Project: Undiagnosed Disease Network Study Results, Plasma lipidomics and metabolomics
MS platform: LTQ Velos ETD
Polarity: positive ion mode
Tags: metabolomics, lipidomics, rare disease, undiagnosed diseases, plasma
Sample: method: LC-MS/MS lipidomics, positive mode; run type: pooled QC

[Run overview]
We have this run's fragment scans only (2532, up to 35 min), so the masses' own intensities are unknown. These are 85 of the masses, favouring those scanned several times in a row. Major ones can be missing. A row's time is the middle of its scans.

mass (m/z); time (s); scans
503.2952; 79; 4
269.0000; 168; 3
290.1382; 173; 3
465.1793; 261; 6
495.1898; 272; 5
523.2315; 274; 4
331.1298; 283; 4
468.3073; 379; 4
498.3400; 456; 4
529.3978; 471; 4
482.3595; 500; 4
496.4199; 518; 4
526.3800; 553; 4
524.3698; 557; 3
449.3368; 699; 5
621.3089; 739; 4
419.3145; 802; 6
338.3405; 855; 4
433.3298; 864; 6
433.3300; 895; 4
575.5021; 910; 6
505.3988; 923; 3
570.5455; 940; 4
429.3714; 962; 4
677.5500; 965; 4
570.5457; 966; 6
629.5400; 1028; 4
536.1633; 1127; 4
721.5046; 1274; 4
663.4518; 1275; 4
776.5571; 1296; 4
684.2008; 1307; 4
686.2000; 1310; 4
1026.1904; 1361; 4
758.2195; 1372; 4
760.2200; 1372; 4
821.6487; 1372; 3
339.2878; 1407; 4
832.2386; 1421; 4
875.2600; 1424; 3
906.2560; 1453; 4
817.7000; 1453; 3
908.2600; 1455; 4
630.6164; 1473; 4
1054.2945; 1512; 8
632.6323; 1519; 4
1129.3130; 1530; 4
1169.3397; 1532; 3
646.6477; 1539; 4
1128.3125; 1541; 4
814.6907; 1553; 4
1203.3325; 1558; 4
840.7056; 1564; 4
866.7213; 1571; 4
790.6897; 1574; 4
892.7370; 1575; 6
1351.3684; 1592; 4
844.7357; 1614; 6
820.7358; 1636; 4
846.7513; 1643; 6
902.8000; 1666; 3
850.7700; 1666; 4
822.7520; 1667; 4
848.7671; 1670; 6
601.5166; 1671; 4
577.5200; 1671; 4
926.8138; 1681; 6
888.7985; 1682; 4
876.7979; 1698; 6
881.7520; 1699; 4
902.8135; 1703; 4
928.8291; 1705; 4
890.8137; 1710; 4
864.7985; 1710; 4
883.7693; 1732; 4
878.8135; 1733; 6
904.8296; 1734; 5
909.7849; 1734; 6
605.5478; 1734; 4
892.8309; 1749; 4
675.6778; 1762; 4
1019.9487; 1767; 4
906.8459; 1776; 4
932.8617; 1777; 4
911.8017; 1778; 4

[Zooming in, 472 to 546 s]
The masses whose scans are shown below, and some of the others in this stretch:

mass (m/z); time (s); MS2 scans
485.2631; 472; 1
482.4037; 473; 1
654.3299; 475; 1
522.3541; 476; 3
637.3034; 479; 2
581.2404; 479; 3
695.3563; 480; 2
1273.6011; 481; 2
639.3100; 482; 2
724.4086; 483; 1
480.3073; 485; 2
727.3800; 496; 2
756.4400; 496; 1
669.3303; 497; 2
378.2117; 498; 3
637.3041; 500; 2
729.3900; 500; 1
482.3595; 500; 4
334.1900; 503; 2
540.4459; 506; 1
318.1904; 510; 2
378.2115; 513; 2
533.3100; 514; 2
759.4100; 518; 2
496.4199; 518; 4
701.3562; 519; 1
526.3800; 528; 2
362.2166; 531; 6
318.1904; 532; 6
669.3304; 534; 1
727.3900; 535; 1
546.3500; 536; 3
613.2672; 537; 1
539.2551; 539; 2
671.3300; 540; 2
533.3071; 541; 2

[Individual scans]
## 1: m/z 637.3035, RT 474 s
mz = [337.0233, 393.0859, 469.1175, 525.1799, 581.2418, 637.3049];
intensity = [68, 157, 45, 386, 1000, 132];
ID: Best ion formula, uncertain: C33H51O8P2+. Another ion of the same compound would help confirm this. (p = 0.68).
Peaks: 337.0233 C11H15O8P2+; 393.0859 C15H23O8P2+; 469.1175 C21H27O8P2+ (C12H24 lost); 525.1799 C25H35O8P2+ (C8H16 lost); 581.2418 C29H43O8P2+ (C4H8 lost); 637.3049 precursor

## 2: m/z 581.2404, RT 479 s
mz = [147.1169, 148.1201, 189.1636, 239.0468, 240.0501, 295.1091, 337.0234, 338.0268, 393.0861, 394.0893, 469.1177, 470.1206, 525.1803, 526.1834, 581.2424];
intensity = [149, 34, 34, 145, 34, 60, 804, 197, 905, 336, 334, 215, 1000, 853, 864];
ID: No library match. No formula scored well. Losses from the precursor: C4H8 to 525.1803. Small ions: 147.1169 C11H15+.

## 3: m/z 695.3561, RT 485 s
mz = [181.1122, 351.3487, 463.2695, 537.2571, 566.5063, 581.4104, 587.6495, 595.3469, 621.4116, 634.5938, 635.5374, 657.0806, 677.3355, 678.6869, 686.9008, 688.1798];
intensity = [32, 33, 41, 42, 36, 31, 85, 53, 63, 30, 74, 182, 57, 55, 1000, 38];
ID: Best ion formula, uncertain: C35H57N2O8P2+. Another ion of the same compound would help confirm this.

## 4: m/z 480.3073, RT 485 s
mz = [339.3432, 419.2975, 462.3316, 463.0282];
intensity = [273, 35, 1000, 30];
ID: Composition C23H47NO7P+; not identified further. This scan alone may not settle the call. Some main peaks are unassigned, so the spectrum may be mixed.

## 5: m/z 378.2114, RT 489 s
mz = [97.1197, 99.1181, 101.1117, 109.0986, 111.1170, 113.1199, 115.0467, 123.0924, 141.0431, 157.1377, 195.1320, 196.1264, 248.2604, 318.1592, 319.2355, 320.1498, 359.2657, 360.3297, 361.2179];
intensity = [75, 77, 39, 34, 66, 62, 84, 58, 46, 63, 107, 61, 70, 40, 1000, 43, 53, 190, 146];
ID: Best ion formula, uncertain: C17H32NO8+. This scan alone may not settle the call. Some main peaks are unassigned, so the spectrum may be mixed.

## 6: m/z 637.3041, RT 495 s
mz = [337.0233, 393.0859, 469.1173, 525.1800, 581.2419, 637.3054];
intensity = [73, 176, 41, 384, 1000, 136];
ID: Best ion formula, uncertain: C33H51O8P2+. Another ion of the same compound would help confirm this. (p = 0.67).
Peaks: 337.0233 C11H15O8P2+; 393.0859 C15H23O8P2+; 469.1173 C21H27O8P2+ (C12H24 lost); 525.1800 C25H35O8P2+ (C8H16 lost); 581.2419 C29H43O8P2+ (C4H8 lost); 637.3054 precursor

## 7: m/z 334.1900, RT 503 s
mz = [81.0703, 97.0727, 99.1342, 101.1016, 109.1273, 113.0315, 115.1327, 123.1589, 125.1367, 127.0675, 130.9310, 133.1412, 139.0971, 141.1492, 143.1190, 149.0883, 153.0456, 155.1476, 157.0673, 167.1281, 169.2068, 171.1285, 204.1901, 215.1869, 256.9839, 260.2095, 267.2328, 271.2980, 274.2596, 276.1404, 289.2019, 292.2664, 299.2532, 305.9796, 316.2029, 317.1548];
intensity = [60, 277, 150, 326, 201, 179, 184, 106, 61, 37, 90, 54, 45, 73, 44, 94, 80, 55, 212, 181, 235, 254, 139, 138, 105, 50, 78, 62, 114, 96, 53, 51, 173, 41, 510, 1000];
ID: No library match. No formula scored well. Small ions: 167.1281 C8H15N4+, 81.0703 C6H9+.

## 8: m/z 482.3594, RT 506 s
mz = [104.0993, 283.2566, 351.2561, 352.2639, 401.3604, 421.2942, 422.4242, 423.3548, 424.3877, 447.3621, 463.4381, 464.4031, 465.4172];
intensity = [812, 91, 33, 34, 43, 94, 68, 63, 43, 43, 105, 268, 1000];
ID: Composition C24H53NO6P+; not identified further. This scan alone may not settle the call. Some main peaks are unassigned, so the spectrum may be mixed.

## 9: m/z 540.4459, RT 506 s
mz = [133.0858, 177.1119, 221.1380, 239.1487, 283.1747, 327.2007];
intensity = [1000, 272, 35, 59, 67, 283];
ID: [M+NH4]+ of C28H58O8; a weak lead is CCCCCCCCCCCCCCOCCOCCOCCOCCOCCOCCOCCO or something close to it. (p = 0.51). Class: Organooxygen compounds.
Peaks: 239.1487 C10H23O6+; 283.1747 C12H27O7+; 327.2007 C14H31O8+

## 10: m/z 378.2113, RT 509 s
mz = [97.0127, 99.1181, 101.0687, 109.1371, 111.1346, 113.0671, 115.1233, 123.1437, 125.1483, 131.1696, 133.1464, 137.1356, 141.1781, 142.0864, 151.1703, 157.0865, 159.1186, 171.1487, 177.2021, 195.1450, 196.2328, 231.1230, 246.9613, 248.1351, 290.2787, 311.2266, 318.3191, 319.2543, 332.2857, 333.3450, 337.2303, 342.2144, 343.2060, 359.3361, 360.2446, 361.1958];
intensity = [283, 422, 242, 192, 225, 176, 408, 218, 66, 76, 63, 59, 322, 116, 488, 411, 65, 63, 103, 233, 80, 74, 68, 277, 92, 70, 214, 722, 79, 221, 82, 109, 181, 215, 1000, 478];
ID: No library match. No formula scored well. Small ions: 142.0864 C7H12NO2+, 115.1233 C6H15N2+.

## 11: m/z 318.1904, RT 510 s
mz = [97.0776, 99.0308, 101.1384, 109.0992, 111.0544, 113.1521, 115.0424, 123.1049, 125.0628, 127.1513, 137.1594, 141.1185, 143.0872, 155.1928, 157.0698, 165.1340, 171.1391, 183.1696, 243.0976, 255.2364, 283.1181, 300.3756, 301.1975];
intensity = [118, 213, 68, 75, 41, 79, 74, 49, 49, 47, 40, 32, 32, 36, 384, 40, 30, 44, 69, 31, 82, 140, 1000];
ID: Composition C15H28NO6+; not identified further. This scan alone may not settle the call. Some main peaks are unassigned, so the spectrum may be mixed.

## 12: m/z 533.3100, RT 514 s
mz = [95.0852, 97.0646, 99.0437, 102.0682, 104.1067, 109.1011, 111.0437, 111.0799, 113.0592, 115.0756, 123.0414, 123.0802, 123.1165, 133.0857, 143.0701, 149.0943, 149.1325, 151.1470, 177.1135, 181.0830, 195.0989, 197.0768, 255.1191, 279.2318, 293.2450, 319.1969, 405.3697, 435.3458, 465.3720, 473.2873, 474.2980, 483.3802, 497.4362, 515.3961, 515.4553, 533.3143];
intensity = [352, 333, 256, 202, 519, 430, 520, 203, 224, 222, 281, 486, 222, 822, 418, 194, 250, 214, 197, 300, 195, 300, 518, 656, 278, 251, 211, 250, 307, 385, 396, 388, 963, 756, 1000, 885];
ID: Best ion formula, uncertain: C30H45O8+. The call may need more than this one scan.

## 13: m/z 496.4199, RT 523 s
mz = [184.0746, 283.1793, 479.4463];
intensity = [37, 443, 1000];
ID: Likely formula C26H54O7 ([M+NH4]+, ion C26H58NO7+). Some main peaks are unassigned, so the spectrum may be mixed.

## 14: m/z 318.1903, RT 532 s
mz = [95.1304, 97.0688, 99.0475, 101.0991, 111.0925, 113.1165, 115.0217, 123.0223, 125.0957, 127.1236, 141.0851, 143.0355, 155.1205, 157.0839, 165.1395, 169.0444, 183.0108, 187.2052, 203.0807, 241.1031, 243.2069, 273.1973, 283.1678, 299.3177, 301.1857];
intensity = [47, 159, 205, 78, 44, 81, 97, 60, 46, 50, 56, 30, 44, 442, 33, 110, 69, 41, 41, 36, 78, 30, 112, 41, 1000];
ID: Composition C15H28NO6+; not identified further. This scan alone may not settle the call.

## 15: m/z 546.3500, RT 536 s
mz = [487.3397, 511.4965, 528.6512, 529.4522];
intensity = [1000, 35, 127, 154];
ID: A weak lead: LPC 18:0, C26H54NO7P, [M+Na]+. This scan alone may not settle the call. (p = 0.50)

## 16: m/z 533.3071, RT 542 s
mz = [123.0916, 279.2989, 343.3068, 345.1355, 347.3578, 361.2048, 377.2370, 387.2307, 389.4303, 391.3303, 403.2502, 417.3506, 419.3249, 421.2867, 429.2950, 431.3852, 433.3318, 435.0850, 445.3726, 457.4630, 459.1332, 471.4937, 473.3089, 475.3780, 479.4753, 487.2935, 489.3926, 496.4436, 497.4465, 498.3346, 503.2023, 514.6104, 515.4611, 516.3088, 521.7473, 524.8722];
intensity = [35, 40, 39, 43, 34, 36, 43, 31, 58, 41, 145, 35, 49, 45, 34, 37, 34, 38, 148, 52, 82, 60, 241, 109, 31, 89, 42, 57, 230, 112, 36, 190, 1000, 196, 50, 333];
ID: Best ion formula, uncertain: C30H45O8+. This scan alone may not settle the call.

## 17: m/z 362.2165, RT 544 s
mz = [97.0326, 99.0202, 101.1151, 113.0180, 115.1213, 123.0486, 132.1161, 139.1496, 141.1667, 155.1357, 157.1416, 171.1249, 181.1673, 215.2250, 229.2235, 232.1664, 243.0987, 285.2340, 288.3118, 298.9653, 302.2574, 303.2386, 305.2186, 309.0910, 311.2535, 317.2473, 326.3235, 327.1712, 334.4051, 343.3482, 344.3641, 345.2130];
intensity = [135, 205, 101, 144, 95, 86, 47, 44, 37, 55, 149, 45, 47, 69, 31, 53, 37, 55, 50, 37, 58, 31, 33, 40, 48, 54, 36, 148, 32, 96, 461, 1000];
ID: Composition C17H32NO7+; not identified further. This scan alone may not settle the call.

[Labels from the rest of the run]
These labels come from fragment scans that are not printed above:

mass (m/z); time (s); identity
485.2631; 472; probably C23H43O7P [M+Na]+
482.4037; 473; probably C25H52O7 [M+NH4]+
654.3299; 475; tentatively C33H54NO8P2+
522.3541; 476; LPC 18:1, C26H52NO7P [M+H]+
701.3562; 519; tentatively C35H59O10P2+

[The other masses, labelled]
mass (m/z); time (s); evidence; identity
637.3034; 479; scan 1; tentatively C33H51O8P2+
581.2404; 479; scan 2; unknown
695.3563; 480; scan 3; tentatively C35H57N2O8P2+
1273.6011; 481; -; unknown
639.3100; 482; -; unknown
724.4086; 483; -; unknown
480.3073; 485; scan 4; probably C23H47NO7P+ (the spectrum may be mixed)
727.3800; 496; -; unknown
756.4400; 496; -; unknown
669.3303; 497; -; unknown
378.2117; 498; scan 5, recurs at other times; tentatively C17H32NO8+ (the spectrum may be mixed) (perhaps background, or a peak's tail)
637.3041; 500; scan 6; tentatively C33H51O8P2+
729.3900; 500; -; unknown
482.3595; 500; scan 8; probably C24H53NO6P+ (the spectrum may be mixed)
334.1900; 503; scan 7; unknown
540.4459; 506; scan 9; tentatively CCCCCCCCCCCCCCOCCOCCOCCOCCOCCOCCOCCO or an isomer, C28H58O8 [M+NH4]+, usually a lab contaminant
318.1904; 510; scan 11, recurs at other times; probably C15H28NO6+ (the spectrum may be mixed) (perhaps background, or a peak's tail)
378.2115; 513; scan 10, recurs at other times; unknown (perhaps background, or a peak's tail)
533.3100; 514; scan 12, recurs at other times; tentatively C30H45O8+ (perhaps background, or a peak's tail)
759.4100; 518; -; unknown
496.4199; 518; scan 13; probably C26H54O7 [M+NH4]+ (the spectrum may be mixed)
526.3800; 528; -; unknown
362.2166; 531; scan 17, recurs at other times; probably C17H32NO7+ (perhaps background, or a peak's tail)
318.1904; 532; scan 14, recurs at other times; probably C15H28NO6+ (perhaps background, or a peak's tail)
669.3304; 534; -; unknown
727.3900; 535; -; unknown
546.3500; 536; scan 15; tentatively LPC 18:0, C26H54NO7P [M+Na]+
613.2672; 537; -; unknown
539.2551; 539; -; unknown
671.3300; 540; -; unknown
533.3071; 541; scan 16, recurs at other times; tentatively C30H45O8+ (perhaps background, or a peak's tail)